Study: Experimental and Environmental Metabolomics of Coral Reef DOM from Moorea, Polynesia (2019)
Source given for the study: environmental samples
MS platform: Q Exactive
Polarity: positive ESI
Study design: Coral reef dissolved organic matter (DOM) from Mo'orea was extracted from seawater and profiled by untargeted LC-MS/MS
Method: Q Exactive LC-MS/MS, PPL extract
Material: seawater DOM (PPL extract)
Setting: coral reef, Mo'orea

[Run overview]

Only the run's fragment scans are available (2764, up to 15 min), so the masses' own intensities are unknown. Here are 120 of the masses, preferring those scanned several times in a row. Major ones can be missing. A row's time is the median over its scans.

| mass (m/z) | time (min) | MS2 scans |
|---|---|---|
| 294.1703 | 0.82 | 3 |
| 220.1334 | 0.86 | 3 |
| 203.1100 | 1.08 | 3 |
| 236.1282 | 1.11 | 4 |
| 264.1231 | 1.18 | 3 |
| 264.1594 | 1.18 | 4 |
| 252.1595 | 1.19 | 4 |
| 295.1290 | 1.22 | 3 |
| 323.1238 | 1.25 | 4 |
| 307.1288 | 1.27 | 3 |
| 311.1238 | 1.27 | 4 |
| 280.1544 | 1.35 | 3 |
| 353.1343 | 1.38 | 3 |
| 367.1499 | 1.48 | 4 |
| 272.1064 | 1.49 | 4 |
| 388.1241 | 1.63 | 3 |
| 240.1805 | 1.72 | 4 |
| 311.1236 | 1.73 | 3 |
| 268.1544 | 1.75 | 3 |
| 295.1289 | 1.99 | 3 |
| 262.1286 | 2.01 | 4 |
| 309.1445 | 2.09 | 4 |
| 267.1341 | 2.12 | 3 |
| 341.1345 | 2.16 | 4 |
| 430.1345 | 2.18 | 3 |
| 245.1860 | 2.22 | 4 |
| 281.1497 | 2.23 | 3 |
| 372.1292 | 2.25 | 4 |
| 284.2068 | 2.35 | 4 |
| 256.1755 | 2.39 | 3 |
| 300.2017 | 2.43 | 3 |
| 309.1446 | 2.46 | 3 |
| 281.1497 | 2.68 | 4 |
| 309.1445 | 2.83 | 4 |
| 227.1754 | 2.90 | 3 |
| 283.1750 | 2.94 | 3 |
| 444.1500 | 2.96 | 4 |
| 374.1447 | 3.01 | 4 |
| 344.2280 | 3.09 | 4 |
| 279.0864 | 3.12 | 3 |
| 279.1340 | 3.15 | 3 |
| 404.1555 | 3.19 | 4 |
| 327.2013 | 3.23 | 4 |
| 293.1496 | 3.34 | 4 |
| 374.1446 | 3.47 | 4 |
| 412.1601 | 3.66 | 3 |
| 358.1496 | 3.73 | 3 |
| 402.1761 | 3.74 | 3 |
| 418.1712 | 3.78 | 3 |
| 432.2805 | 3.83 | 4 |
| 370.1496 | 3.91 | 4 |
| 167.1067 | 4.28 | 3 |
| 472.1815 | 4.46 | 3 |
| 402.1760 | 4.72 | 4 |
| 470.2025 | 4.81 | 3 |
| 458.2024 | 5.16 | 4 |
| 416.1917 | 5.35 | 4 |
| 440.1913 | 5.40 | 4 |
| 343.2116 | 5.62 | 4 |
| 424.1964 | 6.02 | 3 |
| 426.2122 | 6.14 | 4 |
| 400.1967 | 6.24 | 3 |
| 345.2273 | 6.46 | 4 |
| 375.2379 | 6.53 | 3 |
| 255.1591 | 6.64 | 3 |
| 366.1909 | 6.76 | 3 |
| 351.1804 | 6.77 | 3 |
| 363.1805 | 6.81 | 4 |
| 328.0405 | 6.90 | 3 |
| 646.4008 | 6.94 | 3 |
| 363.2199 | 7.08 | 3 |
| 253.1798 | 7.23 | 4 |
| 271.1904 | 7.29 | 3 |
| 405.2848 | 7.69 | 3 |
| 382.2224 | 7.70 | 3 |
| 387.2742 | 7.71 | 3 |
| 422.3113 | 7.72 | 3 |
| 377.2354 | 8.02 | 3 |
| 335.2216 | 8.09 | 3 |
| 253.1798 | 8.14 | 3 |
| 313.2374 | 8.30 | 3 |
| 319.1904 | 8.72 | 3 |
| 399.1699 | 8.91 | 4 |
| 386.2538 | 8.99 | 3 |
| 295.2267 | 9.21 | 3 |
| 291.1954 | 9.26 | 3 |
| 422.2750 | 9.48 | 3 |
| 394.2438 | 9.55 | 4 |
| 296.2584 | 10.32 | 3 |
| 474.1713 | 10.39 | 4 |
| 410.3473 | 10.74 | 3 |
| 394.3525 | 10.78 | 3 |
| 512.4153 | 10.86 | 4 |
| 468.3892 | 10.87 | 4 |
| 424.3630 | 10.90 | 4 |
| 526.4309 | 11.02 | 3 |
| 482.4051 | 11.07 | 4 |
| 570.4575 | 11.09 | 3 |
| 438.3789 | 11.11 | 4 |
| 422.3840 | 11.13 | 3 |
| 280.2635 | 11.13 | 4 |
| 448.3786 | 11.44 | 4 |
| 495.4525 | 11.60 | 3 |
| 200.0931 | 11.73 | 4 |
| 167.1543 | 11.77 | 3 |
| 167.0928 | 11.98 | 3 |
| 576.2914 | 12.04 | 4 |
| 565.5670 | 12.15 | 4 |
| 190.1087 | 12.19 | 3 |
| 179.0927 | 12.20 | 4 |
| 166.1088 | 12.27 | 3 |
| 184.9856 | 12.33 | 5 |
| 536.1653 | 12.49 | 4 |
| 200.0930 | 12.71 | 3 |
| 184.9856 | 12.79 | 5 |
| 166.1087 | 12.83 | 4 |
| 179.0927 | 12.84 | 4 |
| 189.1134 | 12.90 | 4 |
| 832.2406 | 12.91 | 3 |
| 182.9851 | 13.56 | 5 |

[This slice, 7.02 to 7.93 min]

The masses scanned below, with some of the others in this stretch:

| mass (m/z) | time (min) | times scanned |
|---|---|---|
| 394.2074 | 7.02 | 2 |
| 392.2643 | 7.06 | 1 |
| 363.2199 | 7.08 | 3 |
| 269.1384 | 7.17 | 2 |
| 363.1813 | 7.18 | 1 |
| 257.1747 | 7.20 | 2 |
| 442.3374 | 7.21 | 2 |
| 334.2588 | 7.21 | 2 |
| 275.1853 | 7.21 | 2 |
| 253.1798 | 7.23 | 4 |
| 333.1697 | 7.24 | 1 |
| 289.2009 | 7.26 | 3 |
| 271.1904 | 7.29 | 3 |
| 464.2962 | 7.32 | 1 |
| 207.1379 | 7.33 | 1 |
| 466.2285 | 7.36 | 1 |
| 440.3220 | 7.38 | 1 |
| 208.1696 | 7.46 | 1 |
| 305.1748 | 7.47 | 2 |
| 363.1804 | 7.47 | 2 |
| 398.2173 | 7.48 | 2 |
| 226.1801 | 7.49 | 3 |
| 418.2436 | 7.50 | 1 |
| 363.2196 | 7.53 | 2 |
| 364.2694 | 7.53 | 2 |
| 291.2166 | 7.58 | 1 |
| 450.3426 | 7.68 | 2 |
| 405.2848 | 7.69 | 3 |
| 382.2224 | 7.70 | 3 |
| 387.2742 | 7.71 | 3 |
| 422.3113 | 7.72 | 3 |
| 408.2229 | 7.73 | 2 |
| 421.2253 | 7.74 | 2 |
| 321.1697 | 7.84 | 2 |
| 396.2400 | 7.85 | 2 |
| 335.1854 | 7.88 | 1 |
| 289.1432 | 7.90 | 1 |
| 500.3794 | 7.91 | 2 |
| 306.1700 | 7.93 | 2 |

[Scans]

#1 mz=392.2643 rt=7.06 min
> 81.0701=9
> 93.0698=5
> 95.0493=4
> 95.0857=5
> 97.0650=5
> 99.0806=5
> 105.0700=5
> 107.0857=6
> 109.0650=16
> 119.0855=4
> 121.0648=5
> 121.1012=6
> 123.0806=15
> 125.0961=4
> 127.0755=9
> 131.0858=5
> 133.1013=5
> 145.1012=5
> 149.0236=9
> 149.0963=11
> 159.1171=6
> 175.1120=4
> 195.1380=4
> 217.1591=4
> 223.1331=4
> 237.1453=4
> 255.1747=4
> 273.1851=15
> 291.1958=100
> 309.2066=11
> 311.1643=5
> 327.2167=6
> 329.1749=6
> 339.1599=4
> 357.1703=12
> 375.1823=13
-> C19H38NO7+; most likely C19H34O7 as [M+NH4]+. No structure assigned.
Fragment ions: 327.2167 C18H31O5+; 309.2066 C18H29O4+; 291.1958 C18H27O3+; 273.1851 C18H25O2+; 159.1171 C12H15+; 149.0963 C10H13O+; 149.0236 C8H5O3+; 145.1012 C11H13+; 133.1013 C10H13+; 131.0858 C10H11+; 127.0755 C7H11O2+; 125.0961 C8H13O+; 123.0806 C8H11O+; 121.1012 C9H13+; 121.0648 C8H9O+; 119.0855 C9H11+; 109.0650 C7H9O+; 107.0857 C8H11+; 105.0700 C8H9+; 99.0806 C6H11O+; 97.0650 C6H9O+; 95.0857 C7H11+; 95.0493 C6H7O+; 93.0698 C7H9+; 81.0701 C6H9+

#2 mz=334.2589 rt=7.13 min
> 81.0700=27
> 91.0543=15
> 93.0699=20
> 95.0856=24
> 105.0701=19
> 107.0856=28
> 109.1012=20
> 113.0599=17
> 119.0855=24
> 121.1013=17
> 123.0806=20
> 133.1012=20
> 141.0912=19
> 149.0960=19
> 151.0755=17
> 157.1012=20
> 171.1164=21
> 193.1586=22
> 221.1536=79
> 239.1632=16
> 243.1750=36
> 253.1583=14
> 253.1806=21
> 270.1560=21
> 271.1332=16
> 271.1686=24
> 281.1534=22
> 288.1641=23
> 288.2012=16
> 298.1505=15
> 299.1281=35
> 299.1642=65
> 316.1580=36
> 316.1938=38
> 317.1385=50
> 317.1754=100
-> Best ion formula, uncertain: C17H36NO5+. A better scan would help confirm this.

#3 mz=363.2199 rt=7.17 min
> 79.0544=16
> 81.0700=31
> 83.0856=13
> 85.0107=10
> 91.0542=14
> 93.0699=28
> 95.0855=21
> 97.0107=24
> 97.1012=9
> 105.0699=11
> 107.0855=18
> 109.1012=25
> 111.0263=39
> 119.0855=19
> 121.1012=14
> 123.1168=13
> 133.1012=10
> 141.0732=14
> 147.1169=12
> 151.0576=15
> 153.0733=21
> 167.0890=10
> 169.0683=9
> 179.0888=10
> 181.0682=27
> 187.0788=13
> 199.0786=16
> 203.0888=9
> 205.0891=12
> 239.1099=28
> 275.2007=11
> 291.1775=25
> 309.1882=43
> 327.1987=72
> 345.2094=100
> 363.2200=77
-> Best ion formula, uncertain: C18H35O5S+. This spectrum alone may not be enough to confirm it.
Fragment ions: 363.2200 C18H35O5S+ precursor; 345.2094 C18H33O4S+; 327.1987 C18H31O3S+; 309.1882 C18H29O2S+; 291.1775 C18H27OS+; 275.2007 C18H27O2+; 205.0891 C9H17O3S+; 199.0786 C10H15O2S+; 187.0788 C9H15O2S+; 181.0682 C10H13OS+; 179.0888 C11H15S+; 169.0683 C9H13OS+; 167.0890 C10H15S+; 153.0733 C9H13S+; 151.0576 C9H11S+; 147.1169 C11H15+; 141.0732 C8H13S+; 133.1012 C10H13+; 123.1168 C9H15+; 121.1012 C9H13+; 119.0855 C9H11+; 111.0263 C6H7S+; 109.1012 C8H13+; 107.0855 C8H11+; 105.0699 C8H9+; 97.1012 C7H13+; 97.0107 C5H5S+; 95.0855 C7H11+; 93.0699 C7H9+; 91.0542 C7H7+; 85.0107 C4H5S+; 83.0856 C6H11+; 81.0700 C6H9+; 79.0544 C6H7+

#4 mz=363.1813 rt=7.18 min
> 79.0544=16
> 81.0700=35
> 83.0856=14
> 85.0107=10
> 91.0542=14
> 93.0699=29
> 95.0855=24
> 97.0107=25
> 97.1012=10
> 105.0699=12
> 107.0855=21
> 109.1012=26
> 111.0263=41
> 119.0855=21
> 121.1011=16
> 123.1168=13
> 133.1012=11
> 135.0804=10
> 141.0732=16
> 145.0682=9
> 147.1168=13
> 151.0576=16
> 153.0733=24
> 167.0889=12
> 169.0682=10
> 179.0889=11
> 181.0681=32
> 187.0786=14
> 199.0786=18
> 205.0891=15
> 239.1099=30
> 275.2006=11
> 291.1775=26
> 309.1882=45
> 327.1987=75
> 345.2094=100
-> Best ion formula, uncertain: C20H27O6+. Some main peaks are unassigned, so the spectrum may be mixed.

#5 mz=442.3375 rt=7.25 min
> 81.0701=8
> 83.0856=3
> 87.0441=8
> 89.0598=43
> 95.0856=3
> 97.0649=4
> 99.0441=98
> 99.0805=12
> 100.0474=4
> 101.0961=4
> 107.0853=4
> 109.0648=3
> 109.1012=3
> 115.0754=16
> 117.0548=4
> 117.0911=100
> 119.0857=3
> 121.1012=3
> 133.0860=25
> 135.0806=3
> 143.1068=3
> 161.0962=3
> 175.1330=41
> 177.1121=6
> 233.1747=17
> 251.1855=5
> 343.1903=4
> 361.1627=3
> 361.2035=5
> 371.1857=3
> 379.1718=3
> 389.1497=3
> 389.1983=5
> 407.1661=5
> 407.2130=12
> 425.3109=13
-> [M+NH4]+ of C21H44O8; a weak lead is PPG (7), CC(O)COC(C)COC(C)COC(C)COC(C)COC(C)COC(C)CO or something close to it.
Fragment ions: 425.3109 C21H45O8+; 251.1855 C12H27O5+; 233.1747 C12H25O4+; 177.1121 C8H17O4+; 175.1330 C9H19O3+; 133.0860 C6H13O3+; 117.0911 C6H13O2+; 115.0754 C6H11O2+; 107.0853 C8H11+; 101.0961 C6H13O+; 99.0805 C6H11O+; 99.0441 C5H7O2+; 97.0649 C6H9O+; 89.0598 C4H9O2+; 87.0441 C4H7O2+; 81.0701 C6H9+

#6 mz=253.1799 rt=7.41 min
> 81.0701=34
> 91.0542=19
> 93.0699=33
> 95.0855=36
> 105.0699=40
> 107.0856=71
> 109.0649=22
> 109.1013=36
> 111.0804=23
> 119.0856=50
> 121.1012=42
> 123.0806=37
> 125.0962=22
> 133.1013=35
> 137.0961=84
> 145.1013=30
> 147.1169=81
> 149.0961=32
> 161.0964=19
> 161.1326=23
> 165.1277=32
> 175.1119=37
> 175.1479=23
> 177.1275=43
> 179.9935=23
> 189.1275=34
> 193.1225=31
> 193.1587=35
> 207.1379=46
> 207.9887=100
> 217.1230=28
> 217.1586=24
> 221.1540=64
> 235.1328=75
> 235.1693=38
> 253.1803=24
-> Composition C15H25O3+; not identified further.
Fragment ions: 253.1803 C15H25O3+ precursor; 235.1693 C15H23O2+; 221.1540 C14H21O2+; 217.1586 C15H21O+; 207.1379 C13H19O2+; 193.1587 C13H21O+; 193.1225 C12H17O2+; 189.1275 C13H17O+; 177.1275 C12H17O+; 175.1479 C13H19+; 175.1119 C12H15O+; 165.1277 C11H17O+; 161.1326 C12H17+; 149.0961 C10H13O+; 147.1169 C11H15+; 137.0961 C9H13O+; 133.1013 C10H13+; 125.0962 C8H13O+; 123.0806 C8H11O+; 121.1012 C9H13+; 119.0856 C9H11+; 111.0804 C7H11O+; 109.1013 C8H13+; 109.0649 C7H9O+; 107.0856 C8H11+; 105.0699 C8H9+; 95.0855 C7H11+; 93.0699 C7H9+; 91.0542 C7H7+; 81.0701 C6H9+

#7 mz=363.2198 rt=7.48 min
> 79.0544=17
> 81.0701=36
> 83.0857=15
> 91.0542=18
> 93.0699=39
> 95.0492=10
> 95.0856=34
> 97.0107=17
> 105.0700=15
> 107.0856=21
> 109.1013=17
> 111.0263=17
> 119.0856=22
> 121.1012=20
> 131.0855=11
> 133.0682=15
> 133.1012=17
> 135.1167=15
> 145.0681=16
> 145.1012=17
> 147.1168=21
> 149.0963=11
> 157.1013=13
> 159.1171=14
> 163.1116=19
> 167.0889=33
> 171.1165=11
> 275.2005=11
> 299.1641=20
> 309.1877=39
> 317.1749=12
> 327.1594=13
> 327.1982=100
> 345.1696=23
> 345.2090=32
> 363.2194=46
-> Best ion formula, uncertain: C18H35O5S+. This spectrum alone may not be enough to confirm it.
Fragment ions: 363.2194 C18H35O5S+ precursor; 345.2090 C18H33O4S+; 327.1982 C18H31O3S+; 309.1877 C18H29O2S+; 275.2005 C18H27O2+; 171.1165 C13H15+; 167.0889 C10H15S+; 163.1116 C11H15O+; 159.1171 C12H15+; 157.1013 C12H13+; 149.0963 C10H13O+; 147.1168 C11H15+; 145.1012 C11H13+; 145.0681 C7H13OS+; 135.1167 C10H15+; 133.1012 C10H13+; 133.0682 C6H13OS+; 131.0855 C10H11+; 121.1012 C9H13+; 119.0856 C9H11+; 111.0263 C6H7S+; 109.1013 C8H13+; 107.0856 C8H11+; 105.0700 C8H9+; 97.0107 C5H5S+; 95.0856 C7H11+; 95.0492 C6H7O+; 93.0699 C7H9+; 91.0542 C7H7+; 83.0857 C6H11+; 81.0701 C6H9+; 79.0544 C6H7+

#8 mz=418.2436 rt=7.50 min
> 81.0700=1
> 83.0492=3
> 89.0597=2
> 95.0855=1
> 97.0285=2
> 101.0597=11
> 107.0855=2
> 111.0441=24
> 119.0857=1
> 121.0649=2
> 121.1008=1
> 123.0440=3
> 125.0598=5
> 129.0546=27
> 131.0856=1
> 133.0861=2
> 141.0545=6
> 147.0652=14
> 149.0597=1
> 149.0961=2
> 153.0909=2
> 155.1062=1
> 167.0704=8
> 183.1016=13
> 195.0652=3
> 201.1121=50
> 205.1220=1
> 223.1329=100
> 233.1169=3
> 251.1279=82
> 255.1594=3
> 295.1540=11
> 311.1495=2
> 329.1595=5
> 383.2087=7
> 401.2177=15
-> [M+NH4]+ of C20H32O8; a weak lead is (AA-BD)2 cylic, O=C1CCCCC(=O)OCCCCOC(=O)CCCCC(=O)OCCCCO1 or something close to it.
Fragment ions: 401.2177 C20H33O8+; 329.1595 C16H25O7+; 223.1329 C13H19O3+; 201.1121 C10H17O4+; 183.1016 C10H15O3+; 167.0704 C9H11O3+; 147.0652 C6H11O4+; 141.0545 C7H9O3+; 129.0546 C6H9O3+; 125.0598 C7H9O2+; 111.0441 C6H7O2+; 101.0597 C5H9O2+
Possible structures for C20H32O8 [M+NH4]+ (probability): (AA-BD)2 cylic, O=C1CCCCC(=O)OCCCCOC(=O)CCCCC(=O)OCCCCO1: 10%; none of these: 90%

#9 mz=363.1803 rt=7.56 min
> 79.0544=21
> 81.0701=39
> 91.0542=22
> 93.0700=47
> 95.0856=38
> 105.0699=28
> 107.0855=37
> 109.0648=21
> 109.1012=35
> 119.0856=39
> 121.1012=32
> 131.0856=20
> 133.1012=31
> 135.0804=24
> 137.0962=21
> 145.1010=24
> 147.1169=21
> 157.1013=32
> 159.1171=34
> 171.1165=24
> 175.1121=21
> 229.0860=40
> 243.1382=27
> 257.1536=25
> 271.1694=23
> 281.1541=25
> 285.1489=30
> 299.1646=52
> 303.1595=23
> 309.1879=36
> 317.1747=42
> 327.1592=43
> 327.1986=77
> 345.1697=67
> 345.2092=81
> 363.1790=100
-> C20H27O6+; most likely C20H26O6 as [M+H]+. No structure assigned.
Fragment ions: 363.1790 C20H27O6+ precursor; 345.1697 C20H25O5+; 327.1592 C20H23O4+; 317.1747 C19H25O4+; 303.1595 C18H23O4+; 299.1646 C19H23O3+; 285.1489 C18H21O3+; 281.1541 C19H21O2+; 271.1694 C18H23O2+; 257.1536 C17H21O2+; 243.1382 C16H19O2+; 229.0860 C14H13O3+; 175.1121 C12H15O+; 171.1165 C13H15+; 159.1171 C12H15+; 157.1013 C12H13+; 147.1169 C11H15+; 145.1010 C11H13+; 137.0962 C9H13O+; 135.0804 C9H11O+; 133.1012 C10H13+; 131.0856 C10H11+; 121.1012 C9H13+; 119.0856 C9H11+; 109.1012 C8H13+; 109.0648 C7H9O+; 107.0855 C8H11+; 105.0699 C8H9+; 95.0856 C7H11+; 93.0700 C7H9+; 91.0542 C7H7+; 81.0701 C6H9+; 79.0544 C6H7+

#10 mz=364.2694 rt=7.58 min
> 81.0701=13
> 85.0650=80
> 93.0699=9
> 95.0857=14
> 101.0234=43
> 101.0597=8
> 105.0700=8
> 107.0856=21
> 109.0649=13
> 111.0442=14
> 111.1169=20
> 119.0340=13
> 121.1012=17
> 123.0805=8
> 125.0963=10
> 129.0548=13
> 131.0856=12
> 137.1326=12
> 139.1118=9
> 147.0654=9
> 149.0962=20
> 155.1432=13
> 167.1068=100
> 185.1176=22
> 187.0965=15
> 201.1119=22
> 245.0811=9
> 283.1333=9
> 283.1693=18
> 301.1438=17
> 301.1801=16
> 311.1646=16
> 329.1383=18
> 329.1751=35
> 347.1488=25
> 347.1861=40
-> Best ion formula, uncertain: C18H38NO6+.
Fragment ions: 187.0965 C9H15O4+; 185.1176 C10H17O3+; 167.1068 C10H15O2+; 155.1432 C10H19O+; 149.0962 C10H13O+; 147.0654 C6H11O4+; 139.1118 C9H15O+; 137.1326 C10H17+; 131.0856 C10H11+; 129.0548 C6H9O3+; 125.0963 C8H13O+; 123.0805 C8H11O+; 121.1012 C9H13+; 119.0340 C4H7O4+; 111.1169 C8H15+; 111.0442 C6H7O2+; 109.0649 C7H9O+; 107.0856 C8H11+; 105.0700 C8H9+; 101.0597 C5H9O2+; 101.0234 C4H5O3+; 95.0857 C7H11+; 93.0699 C7H9+; 85.0650 C5H9O+; 81.0701 C6H9+
Possible structures for C18H34O6 [M+NH4]+ (probability): bis(2-ethoxyethyl) decanedioate, CCOCCOC(=O)CCCCCCCCC(=O)OCCOCC: 9%; ditert-butyl decanediperoxoate, CC(C)(C)OOC(=O)CCCCCCCCC(=O)OOC(C)(C)C: 8%; none of these: 83%

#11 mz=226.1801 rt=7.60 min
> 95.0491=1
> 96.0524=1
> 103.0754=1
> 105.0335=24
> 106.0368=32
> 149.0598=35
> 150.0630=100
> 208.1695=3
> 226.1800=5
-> Composition C13H24NO2+; not identified further. A better scan would help confirm this. Some main peaks are unassigned, so the spectrum may be mixed.

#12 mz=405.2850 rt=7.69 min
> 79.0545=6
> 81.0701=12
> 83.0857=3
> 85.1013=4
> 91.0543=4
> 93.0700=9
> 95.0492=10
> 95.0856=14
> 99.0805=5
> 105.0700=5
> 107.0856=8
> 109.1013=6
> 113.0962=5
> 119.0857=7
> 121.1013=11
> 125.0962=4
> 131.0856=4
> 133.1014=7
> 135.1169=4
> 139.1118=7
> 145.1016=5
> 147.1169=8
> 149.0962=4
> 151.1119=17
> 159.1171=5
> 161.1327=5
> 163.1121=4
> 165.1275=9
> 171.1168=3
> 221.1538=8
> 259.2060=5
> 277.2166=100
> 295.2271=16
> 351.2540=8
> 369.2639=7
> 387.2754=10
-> A weak lead: MG 18:1;O3, C21H40O7, [M+H]+.
Fragment ions: 387.2754 C21H39O6+; 369.2639 C21H37O5+; 351.2540 C21H35O4+; 295.2271 C18H31O3+; 277.2166 C18H29O2+; 259.2060 C18H27O+; 221.1538 C14H21O2+; 165.1275 C11H17O+; 161.1327 C12H17+; 159.1171 C12H15+; 151.1119 C10H15O+; 147.1169 C11H15+; 145.1016 C11H13+; 139.1118 C9H15O+; 135.1169 C10H15+; 133.1014 C10H13+; 121.1013 C9H13+; 119.0857 C9H11+; 113.0962 C7H13O+; 109.1013 C8H13+; 107.0856 C8H11+; 105.0700 C8H9+; 99.0805 C6H11O+; 95.0856 C7H11+; 95.0492 C6H7O+; 93.0700 C7H9+; 91.0543 C7H7+; 81.0701 C6H9+; 79.0545 C6H7+

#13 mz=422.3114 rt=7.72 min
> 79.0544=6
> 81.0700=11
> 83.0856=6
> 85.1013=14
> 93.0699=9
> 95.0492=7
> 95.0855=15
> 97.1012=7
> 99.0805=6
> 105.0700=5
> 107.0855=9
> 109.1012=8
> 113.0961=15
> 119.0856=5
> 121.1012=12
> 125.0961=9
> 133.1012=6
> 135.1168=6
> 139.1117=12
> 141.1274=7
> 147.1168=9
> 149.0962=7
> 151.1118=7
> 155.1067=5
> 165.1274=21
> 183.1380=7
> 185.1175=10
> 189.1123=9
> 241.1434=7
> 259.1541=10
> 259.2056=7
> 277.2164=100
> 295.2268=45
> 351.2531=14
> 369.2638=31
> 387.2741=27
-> Comes out with scan 12, and the two masses fit one molecule, C21H40O7, as [M+H]+ there and [M+NH4]+ here. A weak lead: MG 18:1;O3, C21H40O7, [M+NH4]+.
Fragment ions: 387.2741 C21H39O6+; 369.2638 C21H37O5+; 351.2531 C21H35O4+; 295.2268 C18H31O3+; 277.2164 C18H29O2+; 259.2056 C18H27O+; 189.1123 C9H17O4+; 185.1175 C10H17O3+; 183.1380 C11H19O2+; 165.1274 C11H17O+; 155.1067 C9H15O2+; 151.1118 C10H15O+; 149.0962 C10H13O+; 147.1168 C11H15+; 141.1274 C9H17O+; 139.1117 C9H15O+; 135.1168 C10H15+; 133.1012 C10H13+; 125.0961 C8H13O+; 121.1012 C9H13+; 119.0856 C9H11+; 113.0961 C7H13O+; 109.1012 C8H13+; 107.0855 C8H11+; 105.0700 C8H9+; 99.0805 C6H11O+; 97.1012 C7H13+; 95.0855 C7H11+; 95.0492 C6H7O+; 93.0699 C7H9+; 85.1013 C6H13+; 83.0856 C6H11+; 81.0700 C6H9+; 79.0544 C6H7+

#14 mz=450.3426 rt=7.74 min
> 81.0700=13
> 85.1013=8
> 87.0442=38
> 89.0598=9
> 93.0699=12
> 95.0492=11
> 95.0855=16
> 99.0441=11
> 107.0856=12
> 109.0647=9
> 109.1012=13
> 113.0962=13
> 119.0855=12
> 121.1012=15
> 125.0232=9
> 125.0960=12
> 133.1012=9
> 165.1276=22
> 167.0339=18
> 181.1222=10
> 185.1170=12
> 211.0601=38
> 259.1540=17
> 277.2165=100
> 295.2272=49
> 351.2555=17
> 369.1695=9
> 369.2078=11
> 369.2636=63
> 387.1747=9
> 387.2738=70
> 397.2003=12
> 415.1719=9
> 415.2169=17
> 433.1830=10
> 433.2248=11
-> Best ion formula, uncertain: C23H48NO7+.
Fragment ions: 387.2738 C21H39O6+; 369.2636 C21H37O5+; 185.1170 C10H17O3+; 181.1222 C11H17O2+; 167.0339 C8H7O4+; 165.1276 C11H17O+; 133.1012 C10H13+; 125.0960 C8H13O+; 125.0232 C6H5O3+; 121.1012 C9H13+; 119.0855 C9H11+; 113.0962 C7H13O+; 109.1012 C8H13+; 109.0647 C7H9O+; 107.0856 C8H11+; 99.0441 C5H7O2+; 95.0855 C7H11+; 95.0492 C6H7O+; 93.0699 C7H9+; 89.0598 C4H9O2+; 87.0442 C4H7O2+; 85.1013 C6H13+; 81.0700 C6H9+

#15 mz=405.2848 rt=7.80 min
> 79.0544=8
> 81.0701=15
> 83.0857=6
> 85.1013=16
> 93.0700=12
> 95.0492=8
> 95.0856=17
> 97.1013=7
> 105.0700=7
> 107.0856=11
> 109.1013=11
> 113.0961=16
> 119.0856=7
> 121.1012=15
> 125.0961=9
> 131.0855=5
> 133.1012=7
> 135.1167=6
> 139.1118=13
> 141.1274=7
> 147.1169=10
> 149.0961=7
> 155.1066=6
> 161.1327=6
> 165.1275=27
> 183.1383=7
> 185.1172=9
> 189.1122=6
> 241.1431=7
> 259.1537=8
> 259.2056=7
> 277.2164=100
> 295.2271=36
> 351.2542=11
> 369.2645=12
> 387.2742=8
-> A weak lead: MG 18:1;O3, C21H40O7, [M+H]+.
Fragment ions: 387.2742 C21H39O6+; 369.2645 C21H37O5+; 351.2542 C21H35O4+; 295.2271 C18H31O3+; 277.2164 C18H29O2+; 259.2056 C18H27O+; 259.1537 C13H23O5+; 189.1122 C9H17O4+; 185.1172 C10H17O3+; 183.1383 C11H19O2+; 165.1275 C11H17O+; 161.1327 C12H17+; 155.1066 C9H15O2+; 149.0961 C10H13O+; 147.1169 C11H15+; 141.1274 C9H17O+; 139.1118 C9H15O+; 135.1167 C10H15+; 133.1012 C10H13+; 131.0855 C10H11+; 125.0961 C8H13O+; 121.1012 C9H13+; 119.0856 C9H11+; 113.0961 C7H13O+; 109.1013 C8H13+; 107.0856 C8H11+; 105.0700 C8H9+; 97.1013 C7H13+; 95.0856 C7H11+; 95.0492 C6H7O+; 93.0700 C7H9+; 85.1013 C6H13+; 83.0857 C6H11+; 81.0701 C6H9+; 79.0544 C6H7+

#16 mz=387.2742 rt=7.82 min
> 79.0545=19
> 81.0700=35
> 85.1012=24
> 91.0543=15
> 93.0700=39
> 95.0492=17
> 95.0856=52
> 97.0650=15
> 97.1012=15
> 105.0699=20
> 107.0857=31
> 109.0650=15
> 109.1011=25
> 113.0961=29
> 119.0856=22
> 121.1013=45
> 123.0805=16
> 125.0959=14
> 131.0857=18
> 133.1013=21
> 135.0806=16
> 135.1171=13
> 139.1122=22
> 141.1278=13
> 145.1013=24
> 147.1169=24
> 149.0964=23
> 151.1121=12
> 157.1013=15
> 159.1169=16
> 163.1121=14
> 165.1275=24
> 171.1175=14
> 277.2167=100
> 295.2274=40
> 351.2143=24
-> Appears at about the same time as scan 12, and the two masses fit one molecule, C21H40O7, as [M+H]+ there and [M+H-H2O]+ here. That would make the ion C21H39O6+.
Fragment ions: 295.2274 C18H31O3+; 277.2167 C18H29O2+; 171.1175 C13H15+; 165.1275 C11H17O+; 163.1121 C11H15O+; 159.1169 C12H15+; 157.1013 C12H13+; 151.1121 C10H15O+; 149.0964 C10H13O+; 147.1169 C11H15+; 145.1013 C11H13+; 141.1278 C9H17O+; 139.1122 C9H15O+; 135.1171 C10H15+; 135.0806 C9H11O+; 133.1013 C10H13+; 131.0857 C10H11+; 125.0959 C8H13O+; 123.0805 C8H11O+; 121.1013 C9H13+; 119.0856 C9H11+; 113.0961 C7H13O+; 109.1011 C8H13+; 109.0650 C7H9O+; 107.0857 C8H11+; 105.0699 C8H9+; 97.1012 C7H13+; 97.0650 C6H9O+; 95.0856 C7H11+; 95.0492 C6H7O+; 93.0700 C7H9+; 91.0543 C7H7+; 85.1012 C6H13+; 81.0700 C6H9+; 79.0545 C6H7+

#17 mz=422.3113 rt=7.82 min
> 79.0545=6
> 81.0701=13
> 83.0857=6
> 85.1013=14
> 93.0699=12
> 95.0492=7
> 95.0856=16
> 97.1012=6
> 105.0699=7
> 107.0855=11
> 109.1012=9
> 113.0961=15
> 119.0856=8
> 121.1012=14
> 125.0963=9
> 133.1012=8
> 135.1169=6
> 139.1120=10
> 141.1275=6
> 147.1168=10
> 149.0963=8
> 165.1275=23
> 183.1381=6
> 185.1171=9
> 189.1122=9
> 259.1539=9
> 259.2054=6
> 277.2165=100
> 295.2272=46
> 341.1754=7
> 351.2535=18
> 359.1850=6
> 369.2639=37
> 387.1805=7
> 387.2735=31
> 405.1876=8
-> Appears at about the same time as scan 12, and together they fit one molecule, C21H40O7, as [M+H]+ there and [M+NH4]+ here. A weak lead: MG 18:1;O3, C21H40O7, [M+NH4]+.
Fragment ions: 387.2735 C21H39O6+; 369.2639 C21H37O5+; 351.2535 C21H35O4+; 295.2272 C18H31O3+; 277.2165 C18H29O2+; 259.2054 C18H27O+; 189.1122 C9H17O4+; 185.1171 C10H17O3+; 183.1381 C11H19O2+; 165.1275 C11H17O+; 149.0963 C10H13O+; 147.1168 C11H15+; 141.1275 C9H17O+; 139.1120 C9H15O+; 135.1169 C10H15+; 133.1012 C10H13+; 125.0963 C8H13O+; 121.1012 C9H13+; 119.0856 C9H11+; 113.0961 C7H13O+; 109.1012 C8H13+; 107.0855 C8H11+; 105.0699 C8H9+; 97.1012 C7H13+; 95.0856 C7H11+; 95.0492 C6H7O+; 93.0699 C7H9+; 85.1013 C6H13+; 83.0857 C6H11+; 81.0701 C6H9+; 79.0545 C6H7+

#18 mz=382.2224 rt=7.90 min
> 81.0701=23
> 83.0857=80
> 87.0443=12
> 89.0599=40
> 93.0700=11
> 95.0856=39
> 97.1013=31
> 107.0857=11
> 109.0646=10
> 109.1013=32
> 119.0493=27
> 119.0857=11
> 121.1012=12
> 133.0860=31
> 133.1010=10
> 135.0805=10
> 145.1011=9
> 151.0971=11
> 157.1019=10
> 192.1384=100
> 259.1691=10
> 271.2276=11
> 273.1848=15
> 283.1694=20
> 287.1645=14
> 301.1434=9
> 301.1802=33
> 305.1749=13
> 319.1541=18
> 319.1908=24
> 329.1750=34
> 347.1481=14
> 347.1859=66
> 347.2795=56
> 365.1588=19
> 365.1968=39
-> Composition C20H32NO6+; not identified further.
Fragment ions: 365.1968 C20H29O6+; 347.1859 C20H27O5+; 329.1750 C20H25O4+; 319.1908 C19H27O4+; 319.1541 C18H23O5+; 305.1749 C18H25O4+; 301.1802 C19H25O3+; 301.1434 C18H21O4+; 287.1645 C18H23O3+; 283.1694 C19H23O2+; 273.1848 C18H25O2+; 259.1691 C17H23O2+; 192.1384 C12H18NO+; 157.1019 C12H13+; 151.0971 C6H15O4+; 145.1011 C11H13+; 135.0805 C9H11O+; 133.1010 C10H13+; 133.0860 C6H13O3+; 121.1012 C9H13+; 119.0857 C9H11+; 119.0493 C8H7O+; 109.1013 C8H13+; 109.0646 C7H9O+; 107.0857 C8H11+; 97.1013 C7H13+; 95.0856 C7H11+; 93.0700 C7H9+; 89.0599 C4H9O2+; 87.0443 C4H7O2+; 83.0857 C6H11+; 81.0701 C6H9+

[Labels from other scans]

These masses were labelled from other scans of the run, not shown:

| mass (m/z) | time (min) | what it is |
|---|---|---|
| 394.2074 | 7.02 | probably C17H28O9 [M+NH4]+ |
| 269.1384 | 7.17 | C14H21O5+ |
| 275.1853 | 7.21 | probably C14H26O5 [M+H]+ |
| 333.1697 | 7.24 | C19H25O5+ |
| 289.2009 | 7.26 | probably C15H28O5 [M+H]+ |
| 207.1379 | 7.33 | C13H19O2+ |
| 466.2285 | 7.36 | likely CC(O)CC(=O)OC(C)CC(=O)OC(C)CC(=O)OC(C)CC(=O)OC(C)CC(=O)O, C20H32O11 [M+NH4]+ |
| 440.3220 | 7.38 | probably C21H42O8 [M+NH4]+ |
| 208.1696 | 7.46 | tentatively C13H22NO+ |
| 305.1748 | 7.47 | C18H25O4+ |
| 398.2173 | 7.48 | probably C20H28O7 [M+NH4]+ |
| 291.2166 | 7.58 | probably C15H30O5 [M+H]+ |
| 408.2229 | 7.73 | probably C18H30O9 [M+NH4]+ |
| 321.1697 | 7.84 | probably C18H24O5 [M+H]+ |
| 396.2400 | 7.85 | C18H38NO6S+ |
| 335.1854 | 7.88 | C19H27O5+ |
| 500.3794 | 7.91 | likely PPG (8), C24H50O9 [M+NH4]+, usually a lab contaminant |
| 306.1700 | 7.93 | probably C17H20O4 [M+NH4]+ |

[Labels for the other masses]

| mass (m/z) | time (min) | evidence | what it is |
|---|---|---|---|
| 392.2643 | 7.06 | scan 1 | probably C19H34O7 [M+NH4]+ |
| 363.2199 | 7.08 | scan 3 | tentatively C18H35O5S+ |
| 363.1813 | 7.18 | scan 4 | tentatively C20H27O6+ (the spectrum may be mixed) |
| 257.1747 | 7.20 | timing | probably [M+H-H2O]+ of the molecule that gives 275.1853 (C14H26O5) |
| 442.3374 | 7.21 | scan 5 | tentatively PPG (7) or an isomer, C21H44O8 [M+NH4]+, usually a lab contaminant |
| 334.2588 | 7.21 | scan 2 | tentatively C17H36NO5+ |
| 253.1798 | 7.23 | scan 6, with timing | probably [M+H-2H2O]+ of the molecule that gives 289.2009 (C15H28O5) |
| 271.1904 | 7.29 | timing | probably [M+H-H2O]+ of the molecule that gives 289.2009 (C15H28O5) |
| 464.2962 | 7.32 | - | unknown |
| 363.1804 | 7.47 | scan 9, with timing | probably [M+H-H2O]+ of the molecule that gives 398.2173 (C20H28O7) |
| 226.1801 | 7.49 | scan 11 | probably C13H24NO2+ (the spectrum may be mixed) |
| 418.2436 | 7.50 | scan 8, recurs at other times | tentatively (AA-BD)2 cylic or an isomer, C20H32O8 [M+NH4]+, usually a lab contaminant (perhaps background, or a peak's tail) |
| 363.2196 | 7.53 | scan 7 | tentatively C18H35O5S+ |
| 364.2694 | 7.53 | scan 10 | tentatively C18H38NO6+ |
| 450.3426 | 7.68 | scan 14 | tentatively C23H48NO7+ |
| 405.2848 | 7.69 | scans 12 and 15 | tentatively MG 18:1;O3, C21H40O7 [M+H]+ |
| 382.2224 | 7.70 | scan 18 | C20H32NO6+ |
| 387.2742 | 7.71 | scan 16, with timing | probably [M+H-H2O]+ of the molecule that gives 405.2848 (tentatively MG 18:1;O3) |
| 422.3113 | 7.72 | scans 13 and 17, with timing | probably [M+NH4]+ of the molecule that gives 405.2848 (tentatively MG 18:1;O3) |
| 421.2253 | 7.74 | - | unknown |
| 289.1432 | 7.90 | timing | probably [M+H]+ of the molecule that gives 306.1700 (C17H20O4) |

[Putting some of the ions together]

- At 7.21 min, 2 masses probably come from one molecule, C14H26O5: 275.1853 [M+H]+ and 257.1747 [M+H-H2O]+.
- At 7.26 min, 3 masses probably come from one molecule, C15H28O5: 289.2009 [M+H]+, 271.1904 [M+H-H2O]+ and 253.1798 [M+H-2H2O]+.
- At 7.48 min, 2 masses probably come from one molecule, C20H28O7: 398.2173 [M+NH4]+ and 363.1804 [M+H-H2O]+.
- At 7.69 min, 3 masses probably come from one molecule, tentatively MG 18:1;O3 (C21H40O7): 405.2848 [M+H]+, 422.3113 [M+NH4]+ and 387.2742 [M+H-H2O]+.
- At 7.93 min, 2 masses probably come from one molecule, C17H20O4: 306.1700 [M+NH4]+ and 289.1432 [M+H]+.